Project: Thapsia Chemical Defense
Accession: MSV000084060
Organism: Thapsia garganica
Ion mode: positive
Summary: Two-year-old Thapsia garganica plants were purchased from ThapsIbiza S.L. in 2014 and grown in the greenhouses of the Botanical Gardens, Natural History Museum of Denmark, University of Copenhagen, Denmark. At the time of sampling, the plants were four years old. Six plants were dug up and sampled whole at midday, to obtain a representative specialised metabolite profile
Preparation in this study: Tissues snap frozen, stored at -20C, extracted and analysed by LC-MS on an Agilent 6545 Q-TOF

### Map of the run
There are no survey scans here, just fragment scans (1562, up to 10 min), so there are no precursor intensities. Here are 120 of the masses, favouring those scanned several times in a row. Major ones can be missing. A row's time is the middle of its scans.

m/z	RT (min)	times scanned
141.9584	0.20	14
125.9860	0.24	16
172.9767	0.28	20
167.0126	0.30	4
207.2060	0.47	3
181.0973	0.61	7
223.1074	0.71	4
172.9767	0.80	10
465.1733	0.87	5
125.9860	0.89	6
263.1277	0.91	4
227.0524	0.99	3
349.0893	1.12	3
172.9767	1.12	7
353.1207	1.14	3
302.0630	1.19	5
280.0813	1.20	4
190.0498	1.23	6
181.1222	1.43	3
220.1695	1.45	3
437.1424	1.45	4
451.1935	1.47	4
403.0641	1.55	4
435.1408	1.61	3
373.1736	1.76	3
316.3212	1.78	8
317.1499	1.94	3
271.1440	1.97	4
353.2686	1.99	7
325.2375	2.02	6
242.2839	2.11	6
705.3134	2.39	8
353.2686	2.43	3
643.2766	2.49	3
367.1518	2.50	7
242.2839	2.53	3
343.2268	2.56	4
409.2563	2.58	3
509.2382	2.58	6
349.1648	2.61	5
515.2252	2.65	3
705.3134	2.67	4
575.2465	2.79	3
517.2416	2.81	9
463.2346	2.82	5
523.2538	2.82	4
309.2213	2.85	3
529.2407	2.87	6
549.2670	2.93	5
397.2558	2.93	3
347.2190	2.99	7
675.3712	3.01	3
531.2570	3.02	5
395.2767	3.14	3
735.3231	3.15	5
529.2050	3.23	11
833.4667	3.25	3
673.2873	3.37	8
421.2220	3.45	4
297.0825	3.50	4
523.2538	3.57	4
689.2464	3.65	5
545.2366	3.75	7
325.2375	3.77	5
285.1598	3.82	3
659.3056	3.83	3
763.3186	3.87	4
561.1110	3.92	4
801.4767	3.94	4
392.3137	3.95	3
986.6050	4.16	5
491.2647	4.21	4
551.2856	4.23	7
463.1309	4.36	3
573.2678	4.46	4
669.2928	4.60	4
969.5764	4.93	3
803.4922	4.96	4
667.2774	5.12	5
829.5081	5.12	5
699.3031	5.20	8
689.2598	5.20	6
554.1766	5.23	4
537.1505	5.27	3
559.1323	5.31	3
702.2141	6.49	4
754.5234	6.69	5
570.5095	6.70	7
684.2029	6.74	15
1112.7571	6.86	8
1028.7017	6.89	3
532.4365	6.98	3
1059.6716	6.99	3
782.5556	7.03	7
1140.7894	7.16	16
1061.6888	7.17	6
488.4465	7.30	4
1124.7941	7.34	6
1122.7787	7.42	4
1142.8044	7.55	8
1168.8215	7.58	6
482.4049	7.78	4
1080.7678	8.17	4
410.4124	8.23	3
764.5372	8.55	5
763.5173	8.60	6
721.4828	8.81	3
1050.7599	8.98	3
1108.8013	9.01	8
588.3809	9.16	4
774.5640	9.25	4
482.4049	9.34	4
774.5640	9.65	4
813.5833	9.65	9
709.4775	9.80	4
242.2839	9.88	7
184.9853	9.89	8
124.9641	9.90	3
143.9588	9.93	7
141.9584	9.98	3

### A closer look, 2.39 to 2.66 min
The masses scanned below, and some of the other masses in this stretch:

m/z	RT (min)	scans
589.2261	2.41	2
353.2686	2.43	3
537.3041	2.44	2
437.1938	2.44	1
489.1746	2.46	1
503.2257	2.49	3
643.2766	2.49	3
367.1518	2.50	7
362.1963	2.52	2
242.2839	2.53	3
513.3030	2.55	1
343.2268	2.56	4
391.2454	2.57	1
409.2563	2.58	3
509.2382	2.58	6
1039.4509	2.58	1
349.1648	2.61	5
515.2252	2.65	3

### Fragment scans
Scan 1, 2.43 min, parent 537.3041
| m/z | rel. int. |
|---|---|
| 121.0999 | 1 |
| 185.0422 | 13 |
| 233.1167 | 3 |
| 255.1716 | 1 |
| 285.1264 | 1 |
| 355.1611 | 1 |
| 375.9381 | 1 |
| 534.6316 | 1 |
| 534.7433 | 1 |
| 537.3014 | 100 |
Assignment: Ion formula probably C27H46NaO9+. A better scan would help confirm this.
Peak assignments:
  537.3014 = precursor
  255.1716 = C16H24NaO+
  233.1167 = C14H17O3+
  185.0422 = C6H10NaO5+
  121.0999 = C9H13+

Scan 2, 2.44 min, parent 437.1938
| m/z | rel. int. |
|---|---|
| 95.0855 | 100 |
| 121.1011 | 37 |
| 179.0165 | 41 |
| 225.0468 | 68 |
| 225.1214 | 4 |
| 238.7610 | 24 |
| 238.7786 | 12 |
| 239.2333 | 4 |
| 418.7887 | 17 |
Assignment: Ion formula probably C24H30NaO6+. A better scan would help confirm this. Much of the strong signal is not assigned to this ion.

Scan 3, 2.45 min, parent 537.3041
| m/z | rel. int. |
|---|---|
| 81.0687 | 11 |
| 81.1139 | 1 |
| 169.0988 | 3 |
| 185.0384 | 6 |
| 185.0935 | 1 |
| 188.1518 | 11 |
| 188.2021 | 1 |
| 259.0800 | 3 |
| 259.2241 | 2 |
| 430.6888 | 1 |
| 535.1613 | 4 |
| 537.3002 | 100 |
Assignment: Ion formula probably C27H46NaO9+. A better scan would help confirm this.
Peak assignments:
  537.3002 = precursor
  185.0935 = C11H14NaO+
  81.0687 = C6H9+

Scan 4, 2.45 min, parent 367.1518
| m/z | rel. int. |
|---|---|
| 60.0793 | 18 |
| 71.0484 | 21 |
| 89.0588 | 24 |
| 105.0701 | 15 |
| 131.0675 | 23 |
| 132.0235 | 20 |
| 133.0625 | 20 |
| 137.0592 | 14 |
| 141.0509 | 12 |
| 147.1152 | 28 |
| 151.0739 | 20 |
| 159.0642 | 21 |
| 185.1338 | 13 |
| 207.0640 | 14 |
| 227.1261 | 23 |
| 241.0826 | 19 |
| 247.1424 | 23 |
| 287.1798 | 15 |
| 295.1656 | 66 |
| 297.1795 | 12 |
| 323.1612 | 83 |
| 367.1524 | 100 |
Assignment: Ion formula probably C20H24NaO5+.
Chance of each structure for C20H24O5 [M+Na]+:
  CCOC(=O)C12C(=O)OC(C)(C)C1C2(CC)C(=O)c1ccc(C)cc1, p=37%
  other, p=63%
Peak assignments:
  367.1524 = precursor
  323.1612 = C19H24NaO3+ (CO2 lost)
  295.1656 = C18H24NaO2+ (C2O3 lost)
  241.0826 = C13H14NaO3+
  207.0640 = C11H11O4+
  159.0642 = C7H11O4+
  151.0739 = C9H11O2+
  141.0509 = C5H10NaO3+
  137.0592 = C8H9O2+
  133.0625 = C7H10NaO+
  105.0701 = C8H9+
  71.0484 = C4H7O+

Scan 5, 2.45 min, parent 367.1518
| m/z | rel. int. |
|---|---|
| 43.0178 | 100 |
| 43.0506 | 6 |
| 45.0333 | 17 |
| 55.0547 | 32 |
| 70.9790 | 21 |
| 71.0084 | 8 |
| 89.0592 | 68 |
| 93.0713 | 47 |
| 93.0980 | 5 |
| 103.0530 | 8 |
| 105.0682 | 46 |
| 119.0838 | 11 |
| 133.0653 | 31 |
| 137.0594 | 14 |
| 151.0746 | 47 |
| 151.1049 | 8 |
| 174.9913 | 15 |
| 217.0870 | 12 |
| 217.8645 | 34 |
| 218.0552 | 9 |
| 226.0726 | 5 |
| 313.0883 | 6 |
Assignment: Ion formula probably C20H24NaO5+. A better scan would help confirm this.
Peak assignments:
  217.0870 = C13H13O3+
  151.0746 = C9H11O2+
  137.0594 = C8H9O2+
  133.0653 = C9H9O+
  103.0530 = C8H7+
  55.0547 = C4H7+
  45.0333 = C2H5O+
  43.0178 = C2H3O+

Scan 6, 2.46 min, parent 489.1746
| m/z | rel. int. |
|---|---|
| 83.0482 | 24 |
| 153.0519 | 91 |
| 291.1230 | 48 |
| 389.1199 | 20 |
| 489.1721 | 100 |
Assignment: Tentatively CC=C(C)C(=O)OC(c1cc(OC)c2c(c1)OCO2)C(C)OC(=O)C(C)(O)C(C)OC(C)=O or a related isomer (C23H30O10, [M+Na]+). Likely class: Benzodioxoles.
Chance of each structure for C23H30O10 [M+Na]+:
  CC=C(C)C(=O)OC(c1cc(OC)c2c(c1)OCO2)C(C)OC(=O)C(C)(O)C(C)OC(C)=O, p=42%
  other, p=58%
Peak assignments:
  489.1721 = precursor
  291.1230 = C16H19O5+
  153.0519 = C6H10NaO3+
  83.0482 = C5H7O+

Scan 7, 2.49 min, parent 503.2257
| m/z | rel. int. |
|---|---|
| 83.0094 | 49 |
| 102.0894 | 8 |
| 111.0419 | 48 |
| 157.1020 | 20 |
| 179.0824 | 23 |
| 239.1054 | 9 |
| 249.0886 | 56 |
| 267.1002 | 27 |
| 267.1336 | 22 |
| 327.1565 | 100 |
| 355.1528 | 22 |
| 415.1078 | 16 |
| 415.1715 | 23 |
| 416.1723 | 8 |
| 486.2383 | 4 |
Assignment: Ion formula probably C25H36NaO9+. Another ion of the same compound would help confirm this.
Peak assignments:
  355.1528 = C19H24NaO5+
  267.1336 = C16H20NaO2+
  157.1020 = C12H13+
  111.0419 = C4H8NaO2+
  83.0094 = C2H4NaO2+

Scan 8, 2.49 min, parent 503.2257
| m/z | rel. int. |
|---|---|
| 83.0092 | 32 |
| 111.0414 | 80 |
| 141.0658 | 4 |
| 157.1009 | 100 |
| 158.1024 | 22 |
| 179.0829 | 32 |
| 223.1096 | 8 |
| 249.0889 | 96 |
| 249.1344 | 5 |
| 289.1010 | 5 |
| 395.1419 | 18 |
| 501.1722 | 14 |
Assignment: Ion formula probably C25H36NaO9+. Another ion of the same compound would help confirm this.
Peak assignments:
  249.1344 = C11H21O6+
  157.1009 = C12H13+
  111.0414 = C4H8NaO2+
  83.0092 = C2H4NaO2+

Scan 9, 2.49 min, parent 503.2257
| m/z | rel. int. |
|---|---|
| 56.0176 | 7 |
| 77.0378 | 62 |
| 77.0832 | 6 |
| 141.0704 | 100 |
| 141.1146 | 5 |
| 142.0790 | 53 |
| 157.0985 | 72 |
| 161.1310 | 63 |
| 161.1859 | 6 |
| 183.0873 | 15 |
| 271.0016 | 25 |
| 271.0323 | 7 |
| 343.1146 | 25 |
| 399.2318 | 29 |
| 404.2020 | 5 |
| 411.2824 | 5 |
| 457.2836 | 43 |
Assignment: Ion formula probably C25H36NaO9+. Another ion of the same compound would help confirm this.
Peak assignments:
  343.1146 = C17H20NaO6+
  183.0873 = C6H15O6+
  161.1310 = C12H17+
  141.0704 = C11H9+
  77.0378 = C6H5+

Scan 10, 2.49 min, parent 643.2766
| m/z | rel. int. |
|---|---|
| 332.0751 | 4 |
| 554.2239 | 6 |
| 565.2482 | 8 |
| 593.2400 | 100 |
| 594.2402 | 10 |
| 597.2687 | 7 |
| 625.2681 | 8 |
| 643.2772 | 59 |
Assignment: C35H39N4O8+; most likely C35H38N4O8 as [M+H]+. No structure assigned. Likely class: Tetrapyrroles and derivatives.
Chance of each structure for C35H38N4O8 [M+H]+:
  Ep-PxB-6, C=CC1=C(C)C(=Cc2[nH]c(C3c4[nH]c(Cc5[nH]c(C=O)c(C)c5CCO)c(C)c4C(=O)C3C(=O)OC)c(CCC(=O)O)c2C)NC1=O, p=9%
  C=CC1=C(C)C(=CC2=NC(=C3c4[nH]c(Cc5[nH]c(C=O)c(C=O)c5CC)c(C)c4C(O)C3C(=O)OC)C(CCC(=O)O)C2C)NC1=O (in silico), p=3%
  other, p=88%
Peak assignments:
  643.2772 = precursor
  625.2681 = C35H37N4O7+ (H2O lost)
  597.2687 = C34H37N4O6+ (CH2O2 lost)
  593.2400 = C34H33N4O6+
  554.2239 = C32H32N3O6+ (C3H7NO2 lost)
  332.0751 = C16H14NO7+

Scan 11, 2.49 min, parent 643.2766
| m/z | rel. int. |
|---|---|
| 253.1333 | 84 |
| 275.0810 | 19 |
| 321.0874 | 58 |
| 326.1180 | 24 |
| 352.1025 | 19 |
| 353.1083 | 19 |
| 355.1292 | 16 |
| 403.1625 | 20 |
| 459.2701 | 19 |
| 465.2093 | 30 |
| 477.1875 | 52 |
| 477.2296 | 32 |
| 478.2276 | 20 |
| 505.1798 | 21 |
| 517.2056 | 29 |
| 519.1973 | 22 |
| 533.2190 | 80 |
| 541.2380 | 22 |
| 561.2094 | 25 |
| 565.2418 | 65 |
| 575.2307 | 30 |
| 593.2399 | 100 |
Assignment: C35H39N4O8+; most likely C35H38N4O8 as [M+H]+. No structure assigned. A better scan would help confirm this.
Peak assignments:
  593.2399 = C34H33N4O6+
  575.2307 = C34H31N4O5+
  565.2418 = C33H33N4O5+ (C2H6O3 lost)
  541.2380 = C28H35N3O8+•
  519.1973 = C30H31O8+
  517.2056 = C28H29N4O6+
  505.1798 = C27H27N3O7+•
  478.2276 = C34H28N3+
  355.1292 = C19H19N2O5+
  352.1025 = C16H18NO8+
  326.1180 = C22H16NO2+
  321.0874 = C18H13N2O4+
  275.0810 = C17H11N2O2+
  253.1333 = C16H17N2O+

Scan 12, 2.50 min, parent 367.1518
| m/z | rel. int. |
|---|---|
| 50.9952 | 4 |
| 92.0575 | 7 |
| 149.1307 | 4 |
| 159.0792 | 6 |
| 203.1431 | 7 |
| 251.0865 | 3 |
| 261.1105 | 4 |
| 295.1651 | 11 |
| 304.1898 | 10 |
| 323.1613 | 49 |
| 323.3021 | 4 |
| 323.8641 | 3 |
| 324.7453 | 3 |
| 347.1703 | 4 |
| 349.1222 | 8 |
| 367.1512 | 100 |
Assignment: Ion formula probably C20H24NaO5+.
Peak assignments:
  367.1512 = precursor
  323.1613 = C19H24NaO3+ (CO2 lost)
  295.1651 = C18H24NaO2+ (C2O3 lost)
  203.1431 = C14H19O+
  159.0792 = C11H11O+

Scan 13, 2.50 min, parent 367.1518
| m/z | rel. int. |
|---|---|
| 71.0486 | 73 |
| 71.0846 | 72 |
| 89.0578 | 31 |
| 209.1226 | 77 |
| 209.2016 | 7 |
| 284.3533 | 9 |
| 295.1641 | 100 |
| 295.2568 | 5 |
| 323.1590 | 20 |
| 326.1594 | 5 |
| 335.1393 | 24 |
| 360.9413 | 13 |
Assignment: Ion formula probably C20H24NaO5+. A better scan would help confirm this.
Peak assignments:
  323.1590 = C19H24NaO3+ (CO2 lost)
  295.1641 = C18H24NaO2+ (C2O3 lost)
  71.0846 = C5H11+
  71.0486 = C4H7O+

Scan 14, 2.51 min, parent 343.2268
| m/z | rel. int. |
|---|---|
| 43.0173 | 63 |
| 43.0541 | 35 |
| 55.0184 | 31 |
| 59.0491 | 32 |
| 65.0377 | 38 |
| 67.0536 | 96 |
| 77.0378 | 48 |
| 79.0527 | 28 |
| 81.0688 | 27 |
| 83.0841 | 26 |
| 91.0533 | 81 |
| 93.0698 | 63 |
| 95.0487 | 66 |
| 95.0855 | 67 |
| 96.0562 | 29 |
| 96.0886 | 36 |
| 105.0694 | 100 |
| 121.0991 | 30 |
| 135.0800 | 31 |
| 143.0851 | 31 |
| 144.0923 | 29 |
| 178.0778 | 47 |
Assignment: C22H31O3+; most likely C22H30O3 as [M+H]+. No structure assigned.
Chance of each structure for C22H30O3 [M+H]+:
  megestrol, CC(=O)C1(O)CCC2C3C=C(C)C4=CC(=O)CCC4(C)C3CCC21C, p=12%
  C=C1CC2C(CCC3(C)C2CCC3(C)O)C2(C)CC(=CO)C(=O)C=C12, p=12%
  6alpha-Methylpregn-4-ene-3,11,20-trione, CC(=O)C1CCC2C3CC(C)C4=CC(=O)CCC4(C)C3C(=O)CC12C, p=10%
  CC(=O)C1(O)CCC2C3CCC4=CC(=O)C5CC5C4(C)C3CCC21C, p=4%
  other, p=62%
Peak assignments:
  178.0778 = C14H10+•
  144.0923 = C11H12+•
  143.0851 = C11H11+
  135.0800 = C9H11O+
  105.0694 = C8H9+
  95.0855 = C7H11+
  95.0487 = C6H7O+
  93.0698 = C7H9+
  91.0533 = C7H7+
  81.0688 = C6H9+
  77.0378 = C6H5+
  67.0536 = C5H7+
  65.0377 = C5H5+
  59.0491 = C3H7O+
  55.0184 = C3H3O+
  43.0541 = C3H7+
  43.0173 = C2H3O+

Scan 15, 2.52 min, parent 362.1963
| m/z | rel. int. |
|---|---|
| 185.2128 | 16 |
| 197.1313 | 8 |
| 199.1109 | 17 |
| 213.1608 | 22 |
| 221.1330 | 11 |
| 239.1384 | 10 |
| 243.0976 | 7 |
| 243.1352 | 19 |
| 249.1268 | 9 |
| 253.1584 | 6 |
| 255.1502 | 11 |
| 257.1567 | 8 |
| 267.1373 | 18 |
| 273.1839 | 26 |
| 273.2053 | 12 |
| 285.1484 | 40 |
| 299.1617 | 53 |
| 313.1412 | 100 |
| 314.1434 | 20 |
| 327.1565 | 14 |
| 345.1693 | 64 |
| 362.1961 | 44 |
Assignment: Probably not a sample metabolite as such: calcium adduct ion, CaC16H34O6+.

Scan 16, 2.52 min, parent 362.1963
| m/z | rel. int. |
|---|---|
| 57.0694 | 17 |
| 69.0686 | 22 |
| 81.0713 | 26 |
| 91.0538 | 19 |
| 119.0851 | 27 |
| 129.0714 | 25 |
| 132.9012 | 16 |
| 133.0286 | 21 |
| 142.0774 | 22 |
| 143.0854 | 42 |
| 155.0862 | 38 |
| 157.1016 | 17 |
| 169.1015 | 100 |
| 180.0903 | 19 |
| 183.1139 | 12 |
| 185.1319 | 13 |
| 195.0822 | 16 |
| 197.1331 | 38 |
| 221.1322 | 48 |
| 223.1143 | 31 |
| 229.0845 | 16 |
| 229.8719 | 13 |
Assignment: Ion formula C20H28NO5+; adduct and structure open.
Peak assignments:
  229.0845 = C14H13O3+
  221.1322 = C17H17+
  197.1331 = C15H17+
  185.1319 = C14H17+
  169.1015 = C13H13+
  157.1016 = C12H13+
  155.0862 = C12H11+
  143.0854 = C11H11+
  142.0774 = C11H10+•
  133.0286 = C8H5O2+
  119.0851 = C9H11+
  91.0538 = C7H7+
  69.0686 = C5H9+
  57.0694 = C4H9+

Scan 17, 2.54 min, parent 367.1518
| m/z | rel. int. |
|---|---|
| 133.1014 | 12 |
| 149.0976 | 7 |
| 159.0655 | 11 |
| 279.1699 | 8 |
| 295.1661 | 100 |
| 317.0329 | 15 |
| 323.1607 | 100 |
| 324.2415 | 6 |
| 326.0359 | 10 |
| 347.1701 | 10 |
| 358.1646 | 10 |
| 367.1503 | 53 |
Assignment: Ion formula probably C20H24NaO5+. A better scan would help confirm this.
Peak assignments:
  367.1503 = precursor
  323.1607 = C19H24NaO3+ (CO2 lost)
  295.1661 = C18H24NaO2+ (C2O3 lost)
  279.1699 = C18H24NaO+ (C2O4 lost)
  159.0655 = C7H11O4+
  133.1014 = C10H13+

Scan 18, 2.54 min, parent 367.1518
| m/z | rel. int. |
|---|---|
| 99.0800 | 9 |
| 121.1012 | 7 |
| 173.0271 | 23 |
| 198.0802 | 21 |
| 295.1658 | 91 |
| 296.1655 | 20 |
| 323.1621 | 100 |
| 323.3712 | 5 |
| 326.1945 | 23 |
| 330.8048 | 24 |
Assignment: Ion formula probably C20H24NaO5+. A better scan would help confirm this.
Peak assignments:
  323.1621 = C19H24NaO3+ (CO2 lost)
  295.1658 = C18H24NaO2+ (C2O3 lost)
  121.1012 = C9H13+
  99.0800 = C6H11O+

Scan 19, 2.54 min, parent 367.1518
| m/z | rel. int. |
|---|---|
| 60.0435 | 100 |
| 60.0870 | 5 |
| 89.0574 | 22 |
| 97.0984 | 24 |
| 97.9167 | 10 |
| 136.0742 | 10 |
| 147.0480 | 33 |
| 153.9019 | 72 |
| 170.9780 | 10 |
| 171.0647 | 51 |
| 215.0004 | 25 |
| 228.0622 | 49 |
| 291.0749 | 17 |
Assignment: Ion formula probably C20H24NaO5+. A better scan would help confirm this. Much of the strong signal is not assigned to this ion.

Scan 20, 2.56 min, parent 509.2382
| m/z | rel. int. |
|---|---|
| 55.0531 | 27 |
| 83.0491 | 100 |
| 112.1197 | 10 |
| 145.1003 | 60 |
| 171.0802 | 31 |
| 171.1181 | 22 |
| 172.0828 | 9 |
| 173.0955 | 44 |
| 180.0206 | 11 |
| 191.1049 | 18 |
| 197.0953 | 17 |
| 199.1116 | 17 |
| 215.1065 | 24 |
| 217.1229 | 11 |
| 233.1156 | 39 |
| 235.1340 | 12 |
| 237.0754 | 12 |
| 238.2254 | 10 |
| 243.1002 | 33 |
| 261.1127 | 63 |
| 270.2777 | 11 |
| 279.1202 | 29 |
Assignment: Tentatively Nortrilobolide, CC=C(C)C(=O)OC1CC2C(=C1C)C1OC(=O)C(C)(O)C1(O)C(OC(=O)CCC)CC2(C)OC(C)=O (C26H36O10, [M+H]+).
Chance of each structure for C26H36O10 [M+H]+:
  Nortrilobolide, CC=C(C)C(=O)OC1CC2C(=C1C)C1OC(=O)C(C)(O)C1(O)C(OC(=O)CCC)CC2(C)OC(C)=O, p=53%
  other, p=47%
Peak assignments:
  279.1202 = C15H19O5+
  261.1127 = C15H17O4+
  243.1002 = C15H15O3+
  237.0754 = C12H13O5+
  235.1340 = C14H19O3+
  233.1156 = C14H17O3+
  217.1229 = C14H17O2+
  215.1065 = C14H15O2+
  199.1116 = C14H15O+
  197.0953 = C14H13O+
  191.1049 = C12H15O2+
  173.0955 = C12H13O+
  171.0802 = C12H11O+
  145.1003 = C11H13+
  83.0491 = C5H7O+
  55.0531 = C4H7+

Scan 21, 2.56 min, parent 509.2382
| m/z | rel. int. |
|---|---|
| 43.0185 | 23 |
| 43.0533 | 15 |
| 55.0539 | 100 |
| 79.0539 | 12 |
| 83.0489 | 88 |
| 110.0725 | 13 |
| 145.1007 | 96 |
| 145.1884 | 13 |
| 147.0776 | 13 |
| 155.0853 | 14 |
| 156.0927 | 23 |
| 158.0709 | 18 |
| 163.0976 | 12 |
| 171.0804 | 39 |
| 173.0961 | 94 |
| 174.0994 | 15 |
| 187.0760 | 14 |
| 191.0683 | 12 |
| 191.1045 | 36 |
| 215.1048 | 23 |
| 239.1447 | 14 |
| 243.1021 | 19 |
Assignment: Tentatively Nortrilobolide, CC=C(C)C(=O)OC1CC2C(=C1C)C1OC(=O)C(C)(O)C1(O)C(OC(=O)CCC)CC2(C)OC(C)=O (C26H36O10, [M+H]+).
Chance of each structure for C26H36O10 [M+H]+:
  Nortrilobolide, CC=C(C)C(=O)OC1CC2C(=C1C)C1OC(=O)C(C)(O)C1(O)C(OC(=O)CCC)CC2(C)OC(C)=O, p=59%
  other, p=41%
Peak assignments:
  243.1021 = C15H15O3+
  215.1048 = C14H15O2+
  187.0760 = C12H11O2+
  173.0961 = C12H13O+
  171.0804 = C12H11O+
  156.0927 = C12H12+•
  155.0853 = C12H11+
  145.1007 = C11H13+
  83.0489 = C5H7O+
  79.0539 = C6H7+
  55.0539 = C4H7+
  43.0533 = C3H7+
  43.0185 = C2H3O+

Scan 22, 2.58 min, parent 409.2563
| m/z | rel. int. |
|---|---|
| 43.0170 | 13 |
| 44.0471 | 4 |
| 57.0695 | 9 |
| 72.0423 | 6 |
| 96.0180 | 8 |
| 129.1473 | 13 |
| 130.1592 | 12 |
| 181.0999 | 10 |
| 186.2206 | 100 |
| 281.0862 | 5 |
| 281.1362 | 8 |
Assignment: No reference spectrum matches. No confident formula. Low-mass fragments fit 130.1592 C8H20N+, 96.0180 C3H2N3O+, 57.0695 C4H9+, 43.0170 C2H3O+.

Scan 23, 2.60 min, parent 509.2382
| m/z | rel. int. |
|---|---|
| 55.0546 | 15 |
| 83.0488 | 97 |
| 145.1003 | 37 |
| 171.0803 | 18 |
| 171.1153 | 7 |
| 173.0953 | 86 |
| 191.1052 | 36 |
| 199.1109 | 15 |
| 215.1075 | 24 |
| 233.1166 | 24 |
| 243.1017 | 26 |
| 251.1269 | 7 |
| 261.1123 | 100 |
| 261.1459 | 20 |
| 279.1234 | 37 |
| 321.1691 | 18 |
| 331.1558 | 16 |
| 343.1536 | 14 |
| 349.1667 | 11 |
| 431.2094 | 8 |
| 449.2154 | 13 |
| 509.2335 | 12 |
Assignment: Tentatively Nortrilobolide, CC=C(C)C(=O)OC1CC2C(=C1C)C1OC(=O)C(C)(O)C1(O)C(OC(=O)CCC)CC2(C)OC(C)=O (C26H36O10, [M+H]+).
Chance of each structure for C26H36O10 [M+H]+:
  Nortrilobolide, CC=C(C)C(=O)OC1CC2C(=C1C)C1OC(=O)C(C)(O)C1(O)C(OC(=O)CCC)CC2(C)OC(C)=O, p=53%
  other, p=47%
Peak assignments:
  509.2335 = precursor
  449.2154 = C24H33O8+ (C2H4O2 lost)
  343.1536 = C20H23O5+
  331.1558 = C19H23O5+
  321.1691 = C18H25O5+
  279.1234 = C15H19O5+
  261.1123 = C15H17O4+
  251.1269 = C14H19O4+
  243.1017 = C15H15O3+
  233.1166 = C14H17O3+
  215.1075 = C14H15O2+
  199.1109 = C14H15O+
  191.1052 = C12H15O2+
  173.0953 = C12H13O+
  171.1153 = C13H15+
  171.0803 = C12H11O+
  145.1003 = C11H13+
  83.0488 = C5H7O+
  55.0546 = C4H7+

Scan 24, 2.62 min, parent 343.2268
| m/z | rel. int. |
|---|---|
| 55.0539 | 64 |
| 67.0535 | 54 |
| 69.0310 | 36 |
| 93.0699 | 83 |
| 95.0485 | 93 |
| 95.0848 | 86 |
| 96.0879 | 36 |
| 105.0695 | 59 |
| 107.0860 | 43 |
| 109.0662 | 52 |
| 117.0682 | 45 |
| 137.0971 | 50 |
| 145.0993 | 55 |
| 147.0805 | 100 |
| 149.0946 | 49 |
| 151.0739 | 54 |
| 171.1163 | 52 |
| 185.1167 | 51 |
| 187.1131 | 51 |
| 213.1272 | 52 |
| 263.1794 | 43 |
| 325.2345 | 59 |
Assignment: C22H31O3+; most likely C22H30O3 as [M+H]+. No structure assigned.
Chance of each structure for C22H30O3 [M+H]+:
  Trimegestone, CC(O)C(=O)C1(C)CCC2C3CCC4=CC(=O)CCC4=C3CCC21C, p=16%
  other, p=84%
Peak assignments:
  263.1794 = C20H23+
  213.1272 = C15H17O+
  185.1167 = C10H17O3+
  171.1163 = C13H15+
  151.0739 = C9H11O2+
  149.0946 = C10H13O+
  147.0805 = C10H11O+
  107.0860 = C8H11+
  105.0695 = C8H9+
  95.0848 = C7H11+
  95.0485 = C6H7O+
  93.0699 = C7H9+
  67.0535 = C5H7+
  55.0539 = C4H7+

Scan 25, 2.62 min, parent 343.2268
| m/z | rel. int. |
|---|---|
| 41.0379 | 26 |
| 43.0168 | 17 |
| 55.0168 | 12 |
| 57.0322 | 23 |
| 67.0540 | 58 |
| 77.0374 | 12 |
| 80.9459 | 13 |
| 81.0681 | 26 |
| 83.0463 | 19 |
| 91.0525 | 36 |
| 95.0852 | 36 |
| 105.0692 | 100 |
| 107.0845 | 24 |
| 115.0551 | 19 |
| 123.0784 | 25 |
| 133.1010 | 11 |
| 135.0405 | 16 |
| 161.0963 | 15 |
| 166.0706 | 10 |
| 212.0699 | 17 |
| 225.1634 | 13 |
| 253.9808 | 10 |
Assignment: Tentatively Trimegestone, CC(O)C(=O)C1(C)CCC2C3CCC4=CC(=O)CCC4=C3CCC21C or a related isomer (C22H30O3, [M+H]+).
Chance of each structure for C22H30O3 [M+H]+:
  Trimegestone, CC(O)C(=O)C1(C)CCC2C3CCC4=CC(=O)CCC4=C3CCC21C, p=39%
  C=C1CC2C(CCC3(C)C(OC(C)=O)CCC23)C2(C)CCC(=O)C=C12, p=7%
  CCC(=O)OC1CCC2C3C=CC4=CC(=O)CCC4(C)C3CCC12C, p=7%
  C=C1CC2C(CCC3(C)C2CCC3(O)C(C)=O)C2(C)CCC(=O)C=C12, p=6%
  CC(=O)C1=CCC2C3CC(C)C4=CC(=O)CCC4(C)C3C(O)CC12C, p=5%
  other, p=36%
Peak assignments:
  225.1634 = C17H21+
  161.0963 = C11H13O+
  133.1010 = C10H13+
  115.0551 = C9H7+
  107.0845 = C8H11+
  105.0692 = C8H9+
  95.0852 = C7H11+
  77.0374 = C6H5+
  67.0540 = C5H7+
  57.0322 = C3H5O+
  55.0168 = C3H3O+
  43.0168 = C2H3O+
  41.0379 = C3H5+

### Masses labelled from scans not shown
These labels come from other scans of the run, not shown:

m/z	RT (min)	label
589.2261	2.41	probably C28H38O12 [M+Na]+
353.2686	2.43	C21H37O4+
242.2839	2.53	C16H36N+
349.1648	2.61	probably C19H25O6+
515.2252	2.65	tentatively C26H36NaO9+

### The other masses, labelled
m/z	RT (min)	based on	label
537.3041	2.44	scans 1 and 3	tentatively C27H46NaO9+
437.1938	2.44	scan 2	tentatively C24H30NaO6+ (the spectrum may be mixed)
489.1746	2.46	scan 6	tentatively CC=C(C)C(=O)OC(c1cc(OC)c2c(c1)OCO2)C(C)OC(=O)C(C)(O)C(C)OC(C)=O or an isomer, C23H30O10 [M+Na]+
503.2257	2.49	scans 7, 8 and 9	tentatively C25H36NaO9+
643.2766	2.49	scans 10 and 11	probably C35H38N4O8 [M+H]+
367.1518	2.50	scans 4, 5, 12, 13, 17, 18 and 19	tentatively C20H24NaO5+
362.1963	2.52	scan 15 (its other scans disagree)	probably a calcium adduct ion
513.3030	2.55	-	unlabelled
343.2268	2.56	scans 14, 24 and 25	tentatively Trimegestone or an isomer, C22H30O3 [M+H]+
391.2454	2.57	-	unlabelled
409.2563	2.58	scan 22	unlabelled
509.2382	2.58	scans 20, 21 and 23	tentatively Nortrilobolide, C26H36O10 [M+H]+
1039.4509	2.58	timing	probably [2M+Na]+ of the molecule that gives 509.2382 (tentatively Nortrilobolide)

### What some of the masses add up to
- At 2.58 min, 2 masses probably come from one molecule, tentatively Nortrilobolide (C26H36O10): 509.2382 [M+H]+ and 1039.4509 [2M+Na]+.